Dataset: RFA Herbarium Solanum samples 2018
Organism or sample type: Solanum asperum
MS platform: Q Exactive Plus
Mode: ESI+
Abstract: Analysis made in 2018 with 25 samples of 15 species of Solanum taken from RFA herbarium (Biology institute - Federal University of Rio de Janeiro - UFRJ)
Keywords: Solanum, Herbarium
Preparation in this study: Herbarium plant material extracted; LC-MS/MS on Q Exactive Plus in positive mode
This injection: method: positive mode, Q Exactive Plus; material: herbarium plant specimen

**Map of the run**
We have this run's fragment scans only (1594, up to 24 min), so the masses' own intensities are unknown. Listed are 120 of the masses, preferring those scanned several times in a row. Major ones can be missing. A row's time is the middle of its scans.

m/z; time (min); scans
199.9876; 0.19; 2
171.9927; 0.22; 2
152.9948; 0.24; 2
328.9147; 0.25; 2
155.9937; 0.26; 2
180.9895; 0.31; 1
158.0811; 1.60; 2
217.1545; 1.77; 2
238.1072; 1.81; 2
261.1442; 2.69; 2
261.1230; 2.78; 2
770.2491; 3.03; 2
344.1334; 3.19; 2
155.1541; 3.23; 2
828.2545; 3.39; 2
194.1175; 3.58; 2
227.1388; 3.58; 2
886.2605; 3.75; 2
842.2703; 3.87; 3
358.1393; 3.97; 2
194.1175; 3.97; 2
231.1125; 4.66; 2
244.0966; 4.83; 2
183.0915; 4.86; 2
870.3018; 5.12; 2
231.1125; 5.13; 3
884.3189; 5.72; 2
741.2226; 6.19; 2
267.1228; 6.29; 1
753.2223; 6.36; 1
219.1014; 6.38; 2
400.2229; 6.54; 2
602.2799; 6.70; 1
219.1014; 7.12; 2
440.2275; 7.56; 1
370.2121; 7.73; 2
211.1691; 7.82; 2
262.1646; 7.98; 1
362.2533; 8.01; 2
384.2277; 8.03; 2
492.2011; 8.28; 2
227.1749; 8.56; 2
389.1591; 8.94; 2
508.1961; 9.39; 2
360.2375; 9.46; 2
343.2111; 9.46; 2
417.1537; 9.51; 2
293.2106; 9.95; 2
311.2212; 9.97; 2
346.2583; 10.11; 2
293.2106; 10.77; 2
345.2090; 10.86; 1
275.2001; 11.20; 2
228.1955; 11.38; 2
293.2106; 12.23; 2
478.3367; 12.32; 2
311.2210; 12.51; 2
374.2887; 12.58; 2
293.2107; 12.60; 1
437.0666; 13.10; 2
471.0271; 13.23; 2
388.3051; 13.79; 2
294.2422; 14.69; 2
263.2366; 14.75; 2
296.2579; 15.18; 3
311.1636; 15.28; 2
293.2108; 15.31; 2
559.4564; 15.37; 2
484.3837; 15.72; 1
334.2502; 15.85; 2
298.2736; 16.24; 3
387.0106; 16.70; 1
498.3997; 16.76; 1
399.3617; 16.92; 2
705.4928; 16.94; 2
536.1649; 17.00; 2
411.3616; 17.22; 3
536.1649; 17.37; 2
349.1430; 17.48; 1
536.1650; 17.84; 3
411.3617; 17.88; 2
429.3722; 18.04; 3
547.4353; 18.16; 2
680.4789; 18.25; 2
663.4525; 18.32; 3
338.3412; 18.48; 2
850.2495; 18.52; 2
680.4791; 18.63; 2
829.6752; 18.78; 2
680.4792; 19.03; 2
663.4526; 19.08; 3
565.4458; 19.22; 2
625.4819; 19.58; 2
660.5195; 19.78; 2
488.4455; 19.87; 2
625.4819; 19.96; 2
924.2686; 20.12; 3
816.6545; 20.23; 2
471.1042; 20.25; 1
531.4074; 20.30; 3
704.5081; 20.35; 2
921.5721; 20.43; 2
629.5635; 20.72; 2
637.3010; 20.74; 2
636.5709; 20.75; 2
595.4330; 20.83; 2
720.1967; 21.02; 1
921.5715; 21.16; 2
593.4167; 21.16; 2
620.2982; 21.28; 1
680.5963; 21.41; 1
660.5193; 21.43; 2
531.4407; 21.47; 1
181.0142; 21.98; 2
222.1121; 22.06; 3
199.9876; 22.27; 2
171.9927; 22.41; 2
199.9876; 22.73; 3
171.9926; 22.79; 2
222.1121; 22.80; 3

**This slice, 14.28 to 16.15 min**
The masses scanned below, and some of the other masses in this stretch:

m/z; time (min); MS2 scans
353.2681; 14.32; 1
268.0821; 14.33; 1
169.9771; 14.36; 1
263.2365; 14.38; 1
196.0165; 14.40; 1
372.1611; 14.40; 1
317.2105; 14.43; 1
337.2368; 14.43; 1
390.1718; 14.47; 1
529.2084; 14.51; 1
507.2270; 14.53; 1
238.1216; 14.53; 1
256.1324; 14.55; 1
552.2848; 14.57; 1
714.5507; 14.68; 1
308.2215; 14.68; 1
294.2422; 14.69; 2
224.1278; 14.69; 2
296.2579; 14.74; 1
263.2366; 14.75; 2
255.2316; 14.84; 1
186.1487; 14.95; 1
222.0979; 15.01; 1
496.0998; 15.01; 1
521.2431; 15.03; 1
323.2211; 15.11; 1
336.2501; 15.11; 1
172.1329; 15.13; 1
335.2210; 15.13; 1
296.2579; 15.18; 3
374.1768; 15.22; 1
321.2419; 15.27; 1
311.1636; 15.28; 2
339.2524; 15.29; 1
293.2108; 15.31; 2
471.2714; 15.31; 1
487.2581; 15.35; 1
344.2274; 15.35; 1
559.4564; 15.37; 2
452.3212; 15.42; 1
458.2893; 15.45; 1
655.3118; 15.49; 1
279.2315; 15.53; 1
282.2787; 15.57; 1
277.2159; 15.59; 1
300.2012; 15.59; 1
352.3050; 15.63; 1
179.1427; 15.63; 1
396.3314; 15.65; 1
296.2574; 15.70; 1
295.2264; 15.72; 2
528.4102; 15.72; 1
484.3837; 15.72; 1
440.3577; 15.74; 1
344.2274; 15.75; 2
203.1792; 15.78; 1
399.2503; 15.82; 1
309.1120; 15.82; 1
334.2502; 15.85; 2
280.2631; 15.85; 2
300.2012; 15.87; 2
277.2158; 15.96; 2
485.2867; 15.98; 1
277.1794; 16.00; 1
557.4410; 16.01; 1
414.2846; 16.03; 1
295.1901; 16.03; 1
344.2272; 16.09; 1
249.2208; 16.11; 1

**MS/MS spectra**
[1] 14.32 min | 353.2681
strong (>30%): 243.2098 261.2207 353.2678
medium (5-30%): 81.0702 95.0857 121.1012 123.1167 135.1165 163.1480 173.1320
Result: [M+H]+ of MG 18:3, C21H36O4. (p = 0.91).
Peaks: m/z 353.2678 C21H37O4+ (precursor); m/z 261.2207 C18H29O+ (loss of C3H8O3); m/z 243.2098 C18H27+; m/z 173.1320 C13H17+; m/z 163.1480 C12H19+; m/z 135.1165 C10H15+; m/z 123.1167 C9H15+; m/z 121.1012 C9H13+; m/z 95.0857 C7H11+; m/z 81.0702 C6H9+

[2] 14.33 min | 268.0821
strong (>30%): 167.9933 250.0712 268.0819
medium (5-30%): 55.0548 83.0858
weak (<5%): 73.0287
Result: Ion C13H18NOS2+, likely [M+H]+ of C13H17NOS2; structure open. (p = 0.87).
Possible structures for C13H17NOS2 [M+H]+ (probability): 3-(1,3-benzothiazol-2-ylsulfanylmethyl)pentan-3-ol, CCC(O)(CC)CSc1nc2ccccc2s1, p=23%; 1-(1,3-benzothiazol-2-ylsulfanyl)-2,3-dimethylbutan-2-ol, CC(C)C(C)(O)CSc1nc2ccccc2s1, p=16%; something else, p=61%
Peaks: m/z 268.0819 C13H18NOS2+ (precursor); m/z 250.0712 C13H16NS2+ (loss of H2O); m/z 167.9933 C7H6NS2+; m/z 83.0858 C6H11+; m/z 55.0548 C4H7+

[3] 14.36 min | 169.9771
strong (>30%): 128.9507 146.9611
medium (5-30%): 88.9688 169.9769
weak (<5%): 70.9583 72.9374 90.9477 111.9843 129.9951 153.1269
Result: Reads as inorganic or metal-containing ion. (p = 0.80)

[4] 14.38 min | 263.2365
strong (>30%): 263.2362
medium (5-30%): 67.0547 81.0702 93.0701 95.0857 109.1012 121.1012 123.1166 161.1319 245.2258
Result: The ion is C18H31O+. (p = 1.00).
Peaks: m/z 263.2362 C18H31O+ (precursor); m/z 245.2258 C18H29+ (loss of H2O); m/z 161.1319 C12H17+; m/z 123.1166 C9H15+; m/z 121.1012 C9H13+; m/z 109.1012 C8H13+; m/z 95.0857 C7H11+; m/z 93.0701 C7H9+; m/z 81.0702 C6H9+; m/z 67.0547 C5H7+

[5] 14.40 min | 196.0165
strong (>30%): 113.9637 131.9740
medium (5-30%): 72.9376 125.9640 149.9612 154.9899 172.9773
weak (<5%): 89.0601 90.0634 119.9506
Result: Reads as inorganic or metal-containing ion. (p = 0.80)

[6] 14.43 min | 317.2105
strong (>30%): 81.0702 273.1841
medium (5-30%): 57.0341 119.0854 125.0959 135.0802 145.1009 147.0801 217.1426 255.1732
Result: The ion is C20H29O3+. (p = 0.98).
Peaks: m/z 273.1841 C18H25O2+ (loss of C2H4O); m/z 255.1732 C18H23O+ (loss of C2H6O2); m/z 147.0801 C10H11O+; m/z 145.1009 C11H13+; m/z 135.0802 C9H11O+; m/z 125.0959 C8H13O+; m/z 119.0854 C9H11+; m/z 81.0702 C6H9+; m/z 57.0341 C3H5O+

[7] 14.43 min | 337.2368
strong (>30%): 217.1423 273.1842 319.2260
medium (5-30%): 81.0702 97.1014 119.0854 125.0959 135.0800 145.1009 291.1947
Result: The ion is C20H33O4+. (p = 1.00).
Peaks: m/z 319.2260 C20H31O3+ (loss of H2O); m/z 291.1947 C18H27O3+ (loss of C2H6O); m/z 273.1842 C18H25O2+; m/z 217.1423 C11H21O4+; m/z 145.1009 C11H13+; m/z 135.0800 C9H11O+; m/z 125.0959 C8H13O+; m/z 119.0854 C9H11+; m/z 97.1014 C7H13+; m/z 81.0702 C6H9+

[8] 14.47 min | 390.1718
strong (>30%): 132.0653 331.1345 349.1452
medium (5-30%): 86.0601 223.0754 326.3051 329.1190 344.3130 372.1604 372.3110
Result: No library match. No formula scored well. Precursor loses H2O to 372.1604. Small ions: 132.0653 C5H10NO3+, 86.0601 C4H8NO+.

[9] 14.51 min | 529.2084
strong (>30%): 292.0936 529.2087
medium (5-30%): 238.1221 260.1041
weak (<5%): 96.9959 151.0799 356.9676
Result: [M+Na]+ of C32H30N2O4; best candidate, uncertain: Asperphenamate, O=C(NC(COC(=O)C(Cc1ccccc1)NC(=O)c1ccccc1)Cc1ccccc1)c1ccccc1. (p = 0.66).
Possible structures for C32H30N2O4 [M+Na]+ (probability): Asperphenamate, O=C(NC(COC(=O)C(Cc1ccccc1)NC(=O)c1ccccc1)Cc1ccccc1)c1ccccc1, p=66%; Aurantiamide benzoate, O=C(NC(Cc1ccccc1)C(=O)NC(COC(=O)c1ccccc1)Cc1ccccc1)c1ccccc1, p=4%; something else, p=30%
Peaks: m/z 529.2087 C32H30N2NaO4+ (precursor); m/z 292.0936 C16H15NNaO3+; m/z 260.1041 C16H15NNaO+; m/z 238.1221 C16H16NO+

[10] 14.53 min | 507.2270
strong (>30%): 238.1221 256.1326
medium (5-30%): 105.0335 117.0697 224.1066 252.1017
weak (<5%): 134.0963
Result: Appears at about the same time as scan 9, and the two masses fit one molecule, C32H30N2O4, as [M+Na]+ there and [M+H]+ here. Neutral formula C32H30N2O4 ([M+H]+); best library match Asperphenamate, SMILES C(=O)(NC(Cc1ccccc1)C(=O)OCC(Cc1ccccc1)NC(=O)c1ccccc1)c1ccccc1.
Peaks: m/z 256.1326 C16H18NO2+; m/z 252.1017 C16H14NO2+; m/z 238.1221 C16H16NO+ (piece *CC(Cc1ccccc1)NC(=O)c1ccccc1); m/z 224.1066 C15H14NO+ (piece *C(Cc1ccccc1)NC(=O)c1ccccc1); m/z 134.0963 C9H12N+; m/z 117.0697 C9H9+; m/z 105.0335 C7H5O+ benzoyl

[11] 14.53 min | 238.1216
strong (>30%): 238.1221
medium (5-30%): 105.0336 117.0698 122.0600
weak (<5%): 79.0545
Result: The ion is C16H16NO+. Possibly formed in the source. (p = 0.93).
Peaks: m/z 238.1221 C16H16NO+ (precursor); m/z 122.0600 C7H8NO+; m/z 117.0698 C9H9+; m/z 105.0336 C7H5O+; m/z 79.0545 C6H7+

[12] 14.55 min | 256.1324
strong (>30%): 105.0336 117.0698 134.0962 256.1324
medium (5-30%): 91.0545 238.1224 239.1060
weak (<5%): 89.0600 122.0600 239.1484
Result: The ion is C16H18NO2+. (p = 1.00). Class: Benzene and substituted derivatives. Possibly formed in the source.
Peaks: m/z 256.1324 C16H18NO2+ (precursor); m/z 239.1060 C16H15O2+ (loss of NH3); m/z 238.1224 C16H16NO+ (loss of H2O); m/z 134.0962 C9H12N+; m/z 117.0698 C9H9+; m/z 105.0336 C7H5O+; m/z 91.0545 C7H7+

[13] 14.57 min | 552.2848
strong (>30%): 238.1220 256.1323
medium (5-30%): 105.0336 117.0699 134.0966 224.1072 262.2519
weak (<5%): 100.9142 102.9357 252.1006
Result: Ion C34H38N3O4+, likely [M+NH4]+ of C34H34N2O4; structure open. (p = 0.83).
Possible structures for C34H34N2O4 [M+NH4]+ (probability): O=C(NC(COC(=O)C(CCCc1ccccc1)NC(=O)c1ccccc1)Cc1ccccc1)c1ccccc1 (in silico), p=14%; something else, p=86%
Peaks: m/z 256.1323 C16H18NO2+; m/z 238.1220 C16H16NO+; m/z 224.1072 C15H14NO+; m/z 134.0966 C9H12N+; m/z 117.0699 C9H9+; m/z 105.0336 C7H5O+

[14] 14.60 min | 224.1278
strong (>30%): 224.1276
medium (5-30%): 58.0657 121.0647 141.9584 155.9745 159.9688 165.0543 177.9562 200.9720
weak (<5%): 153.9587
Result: Ion formula probably C12H18NO3+.

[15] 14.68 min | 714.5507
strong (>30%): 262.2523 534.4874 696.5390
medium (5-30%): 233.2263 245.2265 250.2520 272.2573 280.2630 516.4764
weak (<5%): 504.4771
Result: Ion C40H76NO9+, likely [M+H]+ of C40H75NO9; structure open. (p = 0.96).
Peaks: m/z 696.5390 C40H74NO8+ (loss of H2O); m/z 534.4874 C34H64NO3+; m/z 516.4764 C34H62NO2+; m/z 504.4771 C33H62NO2+; m/z 280.2630 C18H34NO+; m/z 272.2573 C16H34NO2+; m/z 262.2523 C18H32N+; m/z 250.2520 C17H32N+; m/z 245.2265 C18H29+; m/z 233.2263 C17H29+

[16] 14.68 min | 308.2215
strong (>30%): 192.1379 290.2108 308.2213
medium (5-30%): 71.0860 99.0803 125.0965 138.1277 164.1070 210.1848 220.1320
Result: Ion C18H30NO3+, likely [M+H]+ of C18H29NO3; structure open. (p = 0.94).
Possible structures for C18H29NO3 [M+H]+ (probability): CCCCCc1ccc(C(=O)CCCCCCCC(=O)O)[nH]1 (in silico), p=18%; something else, p=82%
Peaks: m/z 308.2213 C18H30NO3+ (precursor); m/z 290.2108 C18H28NO2+ (loss of H2O); m/z 220.1320 C13H18NO2+ (loss of C5H12O); m/z 210.1848 C13H24NO+ (loss of C5H6O2); m/z 192.1379 C12H18NO+; m/z 164.1070 C10H14NO+; m/z 138.1277 C9H16N+; m/z 125.0965 C8H13O+; m/z 99.0803 C6H11O+; m/z 71.0860 C5H11+

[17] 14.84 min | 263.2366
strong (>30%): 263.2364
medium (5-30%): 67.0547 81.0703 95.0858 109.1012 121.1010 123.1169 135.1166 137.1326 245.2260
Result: The ion is C18H31O+. (p = 1.00).
Peaks: m/z 263.2364 C18H31O+ (precursor); m/z 245.2260 C18H29+ (loss of H2O); m/z 137.1326 C10H17+; m/z 135.1166 C10H15+; m/z 123.1169 C9H15+; m/z 121.1010 C9H13+; m/z 109.1012 C8H13+; m/z 95.0858 C7H11+; m/z 81.0703 C6H9+; m/z 67.0547 C5H7+

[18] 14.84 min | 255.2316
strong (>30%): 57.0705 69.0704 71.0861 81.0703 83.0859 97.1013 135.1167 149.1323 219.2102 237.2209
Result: The ion is C16H31O2+. (p = 1.00).
Peaks: m/z 237.2209 C16H29O+ (loss of H2O); m/z 219.2102 C16H27+ (loss of 2 H2O); m/z 135.1167 C10H15+; m/z 97.1013 C7H13+; m/z 83.0859 C6H11+; m/z 81.0703 C6H9+; m/z 71.0861 C5H11+; m/z 69.0704 C5H9+; m/z 57.0705 C4H9+

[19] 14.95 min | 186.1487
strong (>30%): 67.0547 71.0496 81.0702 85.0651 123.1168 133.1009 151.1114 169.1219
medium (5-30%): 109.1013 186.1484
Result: The ion is C10H20NO2+. (p = 1.00).
Peaks: m/z 186.1484 C10H20NO2+ (precursor); m/z 169.1219 C10H17O2+ (loss of NH3); m/z 151.1114 C10H15O+ (loss of H2O + NH3); m/z 133.1009 C10H13+ (loss of 2 H2O + NH3); m/z 123.1168 C9H15+ (loss of CH5NO2); m/z 109.1013 C8H13+ (loss of C2H7NO2); m/z 85.0651 C5H9O+; m/z 81.0702 C6H9+; m/z 71.0496 C4H7O+; m/z 67.0547 C5H7+

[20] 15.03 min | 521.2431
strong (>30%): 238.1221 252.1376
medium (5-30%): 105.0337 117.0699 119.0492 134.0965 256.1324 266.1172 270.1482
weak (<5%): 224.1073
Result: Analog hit: Asperphenamate | O=C(NC(COC(=O)C(Cc1ccccc1)NC(=O)c1ccccc1)Cc1ccccc1)c1ccccc1 | [M+H]+ | delta +14.0157 | +CH2. Formula C33H32N2O4, [M+H]+. The link is tentative.
Peaks: m/z 270.1482 C17H20NO2+; m/z 266.1172 C17H16NO2+; m/z 256.1324 C16H18NO2+; m/z 252.1376 C17H18NO+; m/z 238.1221 C16H16NO+; m/z 224.1073 C15H14NO+; m/z 134.0965 C9H12N+; m/z 119.0492 C8H7O+; m/z 117.0699 C9H9+; m/z 105.0337 C7H5O+

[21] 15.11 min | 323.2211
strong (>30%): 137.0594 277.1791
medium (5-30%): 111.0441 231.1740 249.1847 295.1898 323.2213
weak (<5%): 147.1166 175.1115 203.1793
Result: The ion is C19H31O4+. (p = 0.99).
Peaks: m/z 323.2213 C19H31O4+ (precursor); m/z 295.1898 C17H27O4+ (loss of C2H4); m/z 277.1791 C17H25O3+ (loss of C2H6O); m/z 249.1847 C16H25O2+ (loss of C3H6O2); m/z 231.1740 C16H23O+ (loss of C3H8O3); m/z 203.1793 C15H23+; m/z 137.0594 C8H9O2+; m/z 111.0441 C6H7O2+

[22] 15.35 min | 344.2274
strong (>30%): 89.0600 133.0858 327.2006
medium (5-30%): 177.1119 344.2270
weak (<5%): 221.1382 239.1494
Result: Best structure, with high confidence: heptaethylene glycol, OCCOCCOCCOCCOCCOCCOCCO (C14H30O8, [M+NH4]+). (p = 0.94). Class: Organooxygen compounds.
Possible structures for C14H30O8 [M+NH4]+ (probability): heptaethylene glycol, OCCOCCOCCOCCOCCOCCOCCO, p=94%; something else, p=6%
Peaks: m/z 344.2270 C14H34NO8+ (precursor); m/z 327.2006 C14H31O8+ (loss of NH3); m/z 177.1119 C8H17O4+ (piece *CCOCCOCCOCCO); m/z 133.0858 C6H13O3+ (piece *CCOCCOCCO); m/z 89.0600 C4H9O2+ (piece *CCOCCO)

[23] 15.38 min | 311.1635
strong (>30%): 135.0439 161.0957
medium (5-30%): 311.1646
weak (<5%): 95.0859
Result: The ion is C20H23O3+. (p = 1.00).
Peaks: m/z 311.1646 C20H23O3+ (precursor); m/z 161.0957 C11H13O+; m/z 135.0439 C8H7O2+

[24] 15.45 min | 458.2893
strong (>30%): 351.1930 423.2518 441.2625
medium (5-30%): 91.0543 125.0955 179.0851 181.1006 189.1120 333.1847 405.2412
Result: The ion is C27H40NO5+. (p = 0.98).
Peaks: m/z 441.2625 C27H37O5+ (loss of NH3); m/z 423.2518 C27H35O4+ (loss of H2O + NH3); m/z 405.2412 C27H33O3+ (loss of 2 H2O + NH3); m/z 189.1120 C9H17O4+; m/z 181.1006 C14H13+; m/z 179.0851 C14H11+; m/z 125.0955 C8H13O+; m/z 91.0543 C7H7+

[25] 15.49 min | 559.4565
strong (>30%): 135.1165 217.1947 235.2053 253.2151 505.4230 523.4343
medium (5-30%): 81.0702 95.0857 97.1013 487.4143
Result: Ion C32H63O7+, likely [M+H]+ of C32H62O7; structure open. (p = 0.98). Class: Fatty Acyls.
Possible structures for C32H62O7 [M+H]+ (probability): O=C(O)CCCCCCCCC(O)CCCCCCOC(=O)CCCCCCCCC(O)CCCCCCO, p=10%; O=C(O)CCCCCCCCC(CCCCCCO)OC(=O)CCCCCCCCC(O)CCCCCCO, p=6%; something else, p=84%
Peaks: m/z 523.4343 C32H59O5+ (loss of 2 H2O); m/z 487.4143 C32H55O3+; m/z 253.2151 C16H29O2+; m/z 235.2053 C16H27O+; m/z 217.1947 C16H25+; m/z 135.1165 C10H15+; m/z 97.1013 C7H13+; m/z 95.0857 C7H11+; m/z 81.0702 C6H9+

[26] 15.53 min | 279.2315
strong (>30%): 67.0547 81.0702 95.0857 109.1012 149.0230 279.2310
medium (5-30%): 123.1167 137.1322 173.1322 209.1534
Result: The ion is C18H31O2+. (p = 1.00). Class: Fatty Acyls.
Peaks: m/z 279.2310 C18H31O2+ (precursor); m/z 209.1534 C13H21O2+ (loss of C5H10); m/z 137.1322 C10H17+; m/z 123.1167 C9H15+; m/z 109.1012 C8H13+; m/z 95.0857 C7H11+; m/z 81.0702 C6H9+; m/z 67.0547 C5H7+

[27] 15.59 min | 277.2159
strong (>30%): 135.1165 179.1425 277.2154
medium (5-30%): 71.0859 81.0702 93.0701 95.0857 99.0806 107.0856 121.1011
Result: The ion is C18H29O2+. (p = 1.00).
Peaks: m/z 277.2154 C18H29O2+ (precursor); m/z 179.1425 C12H19O+ (loss of C6H10O); m/z 135.1165 C10H15+; m/z 121.1011 C9H13+; m/z 107.0856 C8H11+; m/z 99.0806 C6H11O+; m/z 95.0857 C7H11+; m/z 93.0701 C7H9+; m/z 81.0702 C6H9+; m/z 71.0859 C5H11+

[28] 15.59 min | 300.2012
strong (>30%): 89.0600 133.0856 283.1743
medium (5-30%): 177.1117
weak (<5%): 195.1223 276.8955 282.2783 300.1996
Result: Best structure, with high confidence: Hexaethylene glycol, OCCOCCOCCOCCOCCOCCO (C12H26O7, [M+NH4]+). (p = 0.93).
Possible structures for C12H26O7 [M+NH4]+ (probability): Hexaethylene glycol, OCCOCCOCCOCCOCCOCCO, p=93%; something else, p=7%
Peaks: m/z 300.1996 C12H30NO7+ (precursor); m/z 283.1743 C12H27O7+ (loss of NH3); m/z 195.1223 C8H19O5+ (piece *OCCOCCOCCOCCO); m/z 133.0856 C6H13O3+ (piece *CCOCCOCCO); m/z 89.0600 C4H9O2+ (piece *CCOCCO)

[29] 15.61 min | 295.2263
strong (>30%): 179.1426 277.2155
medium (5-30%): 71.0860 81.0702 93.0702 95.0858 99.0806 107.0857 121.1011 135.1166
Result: Ion C18H31O3+, likely [M+H]+ of C18H30O3; structure open. (p = 0.92).
Peaks: m/z 277.2155 C18H29O2+ (loss of H2O); m/z 179.1426 C12H19O+; m/z 135.1166 C10H15+; m/z 121.1011 C9H13+; m/z 107.0857 C8H11+; m/z 99.0806 C6H11O+; m/z 95.0858 C7H11+; m/z 93.0702 C7H9+; m/z 81.0702 C6H9+; m/z 71.0860 C5H11+

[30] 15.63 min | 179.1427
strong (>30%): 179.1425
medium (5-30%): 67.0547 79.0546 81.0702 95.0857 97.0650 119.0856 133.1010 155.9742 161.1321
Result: The ion is C12H19O+. (p = 0.99).
Peaks: m/z 179.1425 C12H19O+ (precursor); m/z 161.1321 C12H17+ (loss of H2O); m/z 133.1010 C10H13+ (loss of C2H6O); m/z 119.0856 C9H11+ (loss of C3H8O); m/z 97.0650 C6H9O+ (loss of C6H10); m/z 95.0857 C7H11+ (loss of C5H8O); m/z 81.0702 C6H9+ (loss of C6H10O); m/z 79.0546 C6H7+; m/z 67.0547 C5H7+

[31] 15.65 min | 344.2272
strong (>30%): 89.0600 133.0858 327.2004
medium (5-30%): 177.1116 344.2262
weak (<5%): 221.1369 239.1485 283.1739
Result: Best structure, with high confidence: heptaethylene glycol, OCCOCCOCCOCCOCCOCCOCCO (C14H30O8, [M+NH4]+). (p = 0.94). Class: Organooxygen compounds.
Possible structures for C14H30O8 [M+NH4]+ (probability): heptaethylene glycol, OCCOCCOCCOCCOCCOCCOCCO, p=94%; something else, p=6%
Peaks: m/z 344.2262 C14H34NO8+ (precursor); m/z 327.2004 C14H31O8+ (loss of NH3); m/z 177.1116 C8H17O4+ (piece *CCOCCOCCOCCO); m/z 133.0858 C6H13O3+ (piece *CCOCCOCCO); m/z 89.0600 C4H9O2+ (piece *CCOCCO)

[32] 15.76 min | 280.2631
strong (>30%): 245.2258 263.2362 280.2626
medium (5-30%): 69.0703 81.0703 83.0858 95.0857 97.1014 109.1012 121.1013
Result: The ion is C18H34NO+. (p = 1.00).
Peaks: m/z 280.2626 C18H34NO+ (precursor); m/z 263.2362 C18H31O+ (loss of NH3); m/z 245.2258 C18H29+ (loss of H2O + NH3); m/z 121.1013 C9H13+; m/z 109.1012 C8H13+; m/z 97.1014 C7H13+; m/z 95.0857 C7H11+; m/z 83.0858 C6H11+; m/z 81.0703 C6H9+; m/z 69.0703 C5H9+

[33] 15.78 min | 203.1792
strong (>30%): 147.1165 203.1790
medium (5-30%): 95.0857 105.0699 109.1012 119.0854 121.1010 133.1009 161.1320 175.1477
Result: The ion is C15H23+. (p = 1.00).
Peaks: m/z 203.1790 C15H23+ (precursor); m/z 175.1477 C13H19+ (loss of C2H4); m/z 161.1320 C12H17+ (loss of C3H6); m/z 147.1165 C11H15+ (loss of C4H8); m/z 133.1009 C10H13+ (loss of C5H10); m/z 121.1010 C9H13+ (loss of C6H10); m/z 119.0854 C9H11+ (loss of C6H12); m/z 109.1012 C8H13+ (loss of C7H10); m/z 105.0699 C8H9+ (loss of C7H14); m/z 95.0857 C7H11+

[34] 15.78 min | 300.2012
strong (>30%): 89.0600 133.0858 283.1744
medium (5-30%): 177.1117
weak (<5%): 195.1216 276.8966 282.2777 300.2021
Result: Best structure, with high confidence: Hexaethylene glycol, OCCOCCOCCOCCOCCOCCO (C12H26O7, [M+NH4]+). (p = 0.93).
Possible structures for C12H26O7 [M+NH4]+ (probability): Hexaethylene glycol, OCCOCCOCCOCCOCCOCCO, p=93%; something else, p=7%
Peaks: m/z 300.2021 C12H30NO7+ (precursor); m/z 283.1744 C12H27O7+ (loss of NH3); m/z 133.0858 C6H13O3+ (piece *CCOCCOCCO); m/z 89.0600 C4H9O2+ (piece *CCOCCO)

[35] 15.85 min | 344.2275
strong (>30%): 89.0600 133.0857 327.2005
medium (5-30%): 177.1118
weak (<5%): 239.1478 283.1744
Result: Best structure, with high confidence: heptaethylene glycol, OCCOCCOCCOCCOCCOCCOCCO (C14H30O8, [M+NH4]+). (p = 0.94). Class: Organooxygen compounds.
Possible structures for C14H30O8 [M+NH4]+ (probability): heptaethylene glycol, OCCOCCOCCOCCOCCOCCOCCO, p=94%; something else, p=6%
Peaks: m/z 327.2005 C14H31O8+ (loss of NH3); m/z 177.1118 C8H17O4+ (piece *CCOCCOCCOCCO); m/z 133.0857 C6H13O3+ (piece *CCOCCOCCO); m/z 89.0600 C4H9O2+ (piece *CCOCCO)

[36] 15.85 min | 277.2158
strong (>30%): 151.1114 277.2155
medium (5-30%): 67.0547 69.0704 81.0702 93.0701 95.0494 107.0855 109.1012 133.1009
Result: The ion is C18H29O2+. (p = 1.00).
Peaks: m/z 277.2155 C18H29O2+ (precursor); m/z 151.1114 C10H15O+; m/z 133.1009 C10H13+; m/z 109.1012 C8H13+; m/z 107.0855 C8H11+; m/z 95.0494 C6H7O+; m/z 93.0701 C7H9+; m/z 81.0702 C6H9+; m/z 69.0704 C5H9+; m/z 67.0547 C5H7+

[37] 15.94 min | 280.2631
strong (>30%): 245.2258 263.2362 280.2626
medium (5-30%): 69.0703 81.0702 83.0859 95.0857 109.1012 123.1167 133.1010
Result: The ion is C18H34NO+. (p = 1.00).
Peaks: m/z 280.2626 C18H34NO+ (precursor); m/z 263.2362 C18H31O+ (loss of NH3); m/z 245.2258 C18H29+ (loss of H2O + NH3); m/z 133.1010 C10H13+; m/z 123.1167 C9H15+; m/z 109.1012 C8H13+; m/z 95.0857 C7H11+; m/z 83.0859 C6H11+; m/z 81.0702 C6H9+; m/z 69.0703 C5H9+

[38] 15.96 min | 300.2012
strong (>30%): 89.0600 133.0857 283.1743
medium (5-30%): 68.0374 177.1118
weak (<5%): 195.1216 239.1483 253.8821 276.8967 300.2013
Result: Best structure, with high confidence: Hexaethylene glycol, OCCOCCOCCOCCOCCOCCO (C12H26O7, [M+NH4]+). (p = 0.93).
Possible structures for C12H26O7 [M+NH4]+ (probability): Hexaethylene glycol, OCCOCCOCCOCCOCCOCCO, p=93%; something else, p=7%
Peaks: m/z 300.2013 C12H30NO7+ (precursor); m/z 283.1743 C12H27O7+ (loss of NH3); m/z 133.0857 C6H13O3+ (piece *CCOCCOCCO); m/z 89.0600 C4H9O2+ (piece *CCOCCO)

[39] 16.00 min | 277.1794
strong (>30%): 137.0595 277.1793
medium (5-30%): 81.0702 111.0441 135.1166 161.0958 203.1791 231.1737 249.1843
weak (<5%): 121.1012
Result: The ion is C17H25O3+. (p = 1.00).
Peaks: m/z 277.1793 C17H25O3+ (precursor); m/z 249.1843 C16H25O2+ (loss of CO); m/z 231.1737 C16H23O+ (loss of CH2O2); m/z 203.1791 C15H23+ (loss of C2H2O3); m/z 161.0958 C11H13O+; m/z 137.0595 C8H9O2+; m/z 135.1166 C10H15+; m/z 121.1012 C9H13+; m/z 111.0441 C6H7O2+; m/z 81.0702 C6H9+

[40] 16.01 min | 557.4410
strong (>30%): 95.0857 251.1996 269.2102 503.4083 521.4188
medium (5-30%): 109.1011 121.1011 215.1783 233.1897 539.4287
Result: Ion C32H61O7+, likely [M+H]+ of C32H60O7; structure open. (p = 0.86).
Peaks: m/z 539.4287 C32H59O6+ (loss of H2O); m/z 521.4188 C32H57O5+ (loss of 2 H2O); m/z 503.4083 C32H55O4+ (loss of 3 H2O); m/z 269.2102 C16H29O3+; m/z 251.1996 C16H27O2+; m/z 233.1897 C16H25O+; m/z 215.1783 C16H23+; m/z 121.1011 C9H13+; m/z 109.1011 C8H13+; m/z 95.0857 C7H11+

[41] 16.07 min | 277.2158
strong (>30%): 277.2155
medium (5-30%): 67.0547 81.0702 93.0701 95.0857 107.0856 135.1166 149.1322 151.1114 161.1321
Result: The ion is C18H29O2+. (p = 1.00).
Peaks: m/z 277.2155 C18H29O2+ (precursor); m/z 161.1321 C12H17+; m/z 151.1114 C10H15O+; m/z 149.1322 C11H17+; m/z 135.1166 C10H15+; m/z 107.0856 C8H11+; m/z 95.0857 C7H11+; m/z 93.0701 C7H9+; m/z 81.0702 C6H9+; m/z 67.0547 C5H7+

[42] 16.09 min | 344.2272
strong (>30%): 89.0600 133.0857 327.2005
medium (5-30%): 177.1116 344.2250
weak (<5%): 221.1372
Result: Best structure, with high confidence: heptaethylene glycol, OCCOCCOCCOCCOCCOCCOCCO (C14H30O8, [M+NH4]+). (p = 0.94). Class: Organooxygen compounds.
Possible structures for C14H30O8 [M+NH4]+ (probability): heptaethylene glycol, OCCOCCOCCOCCOCCOCCOCCO, p=94%; something else, p=6%
Peaks: m/z 344.2250 C14H34NO8+ (precursor); m/z 327.2005 C14H31O8+ (loss of NH3); m/z 177.1116 C8H17O4+ (piece *CCOCCOCCOCCO); m/z 133.0857 C6H13O3+ (piece *CCOCCOCCO); m/z 89.0600 C4H9O2+ (piece *CCOCCO)

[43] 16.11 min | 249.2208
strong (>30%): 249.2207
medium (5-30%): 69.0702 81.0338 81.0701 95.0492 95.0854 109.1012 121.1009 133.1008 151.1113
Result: The ion is C17H29O+. (p = 1.00).
Peaks: m/z 249.2207 C17H29O+ (precursor); m/z 151.1113 C10H15O+ (loss of C7H14); m/z 133.1008 C10H13+; m/z 121.1009 C9H13+; m/z 109.1012 C8H13+; m/z 95.0854 C7H11+; m/z 95.0492 C6H7O+; m/z 81.0701 C6H9+; m/z 81.0338 C5H5O+; m/z 69.0702 C5H9+

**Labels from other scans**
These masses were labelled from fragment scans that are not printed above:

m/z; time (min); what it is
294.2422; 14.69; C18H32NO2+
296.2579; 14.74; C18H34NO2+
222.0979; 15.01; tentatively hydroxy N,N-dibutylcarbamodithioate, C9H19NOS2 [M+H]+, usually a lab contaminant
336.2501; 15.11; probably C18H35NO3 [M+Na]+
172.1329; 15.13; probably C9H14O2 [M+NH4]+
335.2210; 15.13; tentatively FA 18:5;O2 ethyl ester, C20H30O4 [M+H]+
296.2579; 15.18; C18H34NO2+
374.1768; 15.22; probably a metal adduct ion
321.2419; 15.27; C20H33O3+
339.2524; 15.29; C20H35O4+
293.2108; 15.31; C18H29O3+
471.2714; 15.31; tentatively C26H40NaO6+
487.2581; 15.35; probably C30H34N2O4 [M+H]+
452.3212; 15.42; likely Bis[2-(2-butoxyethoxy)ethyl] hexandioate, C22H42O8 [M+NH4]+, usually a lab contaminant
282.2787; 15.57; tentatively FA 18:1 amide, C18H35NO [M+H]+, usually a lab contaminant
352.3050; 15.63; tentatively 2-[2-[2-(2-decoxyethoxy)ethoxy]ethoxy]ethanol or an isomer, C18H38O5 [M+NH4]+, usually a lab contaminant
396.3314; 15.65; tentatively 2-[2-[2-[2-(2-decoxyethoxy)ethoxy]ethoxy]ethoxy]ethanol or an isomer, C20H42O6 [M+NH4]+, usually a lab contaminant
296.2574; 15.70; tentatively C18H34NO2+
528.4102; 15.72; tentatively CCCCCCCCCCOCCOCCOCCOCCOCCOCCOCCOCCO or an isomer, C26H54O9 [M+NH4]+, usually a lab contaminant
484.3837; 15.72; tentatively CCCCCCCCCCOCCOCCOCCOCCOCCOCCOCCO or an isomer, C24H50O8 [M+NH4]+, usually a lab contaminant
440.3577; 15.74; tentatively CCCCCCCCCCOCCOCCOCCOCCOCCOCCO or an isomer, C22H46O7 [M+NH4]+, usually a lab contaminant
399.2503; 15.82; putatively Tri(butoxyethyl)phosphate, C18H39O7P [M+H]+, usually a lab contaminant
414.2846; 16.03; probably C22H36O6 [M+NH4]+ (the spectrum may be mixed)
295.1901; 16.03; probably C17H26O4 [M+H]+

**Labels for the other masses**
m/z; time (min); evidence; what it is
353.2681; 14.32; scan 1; MG 18:3, C21H36O4 [M+H]+
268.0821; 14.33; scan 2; probably C13H17NOS2 [M+H]+
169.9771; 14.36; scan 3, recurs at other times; probably an inorganic or metal-containing ion (perhaps background, or a peak's tail)
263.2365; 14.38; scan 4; C18H31O+
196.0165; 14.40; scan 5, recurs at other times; probably an inorganic or metal-containing ion (perhaps background, or a peak's tail)
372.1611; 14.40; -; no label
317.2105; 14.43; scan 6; C20H29O3+
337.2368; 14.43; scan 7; C20H33O4+
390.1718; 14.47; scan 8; no label
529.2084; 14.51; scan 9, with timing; probably [M+Na]+ of the molecule that gives 507.2270 (putatively Asperphenamate)
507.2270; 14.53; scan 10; putatively Asperphenamate, C32H30N2O4 [M+H]+
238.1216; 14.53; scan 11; C16H16NO+
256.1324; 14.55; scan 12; C16H18NO2+
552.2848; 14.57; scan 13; probably C34H34N2O4 [M+NH4]+
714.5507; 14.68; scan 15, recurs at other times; probably C40H75NO9 [M+H]+ (perhaps background, or a peak's tail)
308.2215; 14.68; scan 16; probably C18H29NO3 [M+H]+
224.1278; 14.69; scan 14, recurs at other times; tentatively C12H18NO3+ (perhaps background, or a peak's tail)
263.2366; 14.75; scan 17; C18H31O+
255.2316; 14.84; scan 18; C16H31O2+
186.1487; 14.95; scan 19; C10H20NO2+
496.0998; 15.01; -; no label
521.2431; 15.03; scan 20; probably C33H32N2O4 [M+H]+
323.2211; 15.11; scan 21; C19H31O4+
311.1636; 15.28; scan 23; C20H23O3+
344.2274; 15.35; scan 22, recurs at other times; heptaethylene glycol, C14H30O8 [M+NH4]+, usually a lab contaminant (perhaps background, or a peak's tail)
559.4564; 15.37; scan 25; probably C32H62O7 [M+H]+
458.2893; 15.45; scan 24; C27H40NO5+
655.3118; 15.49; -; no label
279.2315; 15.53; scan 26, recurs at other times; C18H31O2+ (perhaps background, or a peak's tail)
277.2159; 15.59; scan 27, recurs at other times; C18H29O2+ (perhaps background, or a peak's tail)
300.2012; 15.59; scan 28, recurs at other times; Hexaethylene glycol, C12H26O7 [M+NH4]+, usually a lab contaminant (perhaps background, or a peak's tail)
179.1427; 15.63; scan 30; C12H19O+
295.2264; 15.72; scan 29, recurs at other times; probably C18H30O3 [M+H]+ (perhaps background, or a peak's tail)
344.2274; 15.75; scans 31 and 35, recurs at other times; heptaethylene glycol, C14H30O8 [M+NH4]+, usually a lab contaminant (perhaps background, or a peak's tail)
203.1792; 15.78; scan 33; C15H23+
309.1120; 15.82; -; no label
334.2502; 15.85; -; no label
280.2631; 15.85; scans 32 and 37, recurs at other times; C18H34NO+ (perhaps background, or a peak's tail)
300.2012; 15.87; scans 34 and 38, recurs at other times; Hexaethylene glycol, C12H26O7 [M+NH4]+, usually a lab contaminant (perhaps background, or a peak's tail)
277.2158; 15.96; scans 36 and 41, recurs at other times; C18H29O2+ (perhaps background, or a peak's tail)
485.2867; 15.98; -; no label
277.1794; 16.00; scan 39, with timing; probably [M+H-H2O]+ of the molecule that gives 295.1901 (C17H26O4)
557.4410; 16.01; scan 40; probably C32H60O7 [M+H]+
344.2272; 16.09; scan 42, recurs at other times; heptaethylene glycol, C14H30O8 [M+NH4]+, usually a lab contaminant (perhaps background, or a peak's tail)
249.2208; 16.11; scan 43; C17H29O+

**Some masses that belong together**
- At 14.53 min, 2 masses probably come from one molecule, putatively Asperphenamate (C32H30N2O4): 507.2270 [M+H]+ and 529.2084 [M+Na]+.
- At 16.03 min, 2 masses probably come from one molecule, C17H26O4: 295.1901 [M+H]+ and 277.1794 [M+H-H2O]+.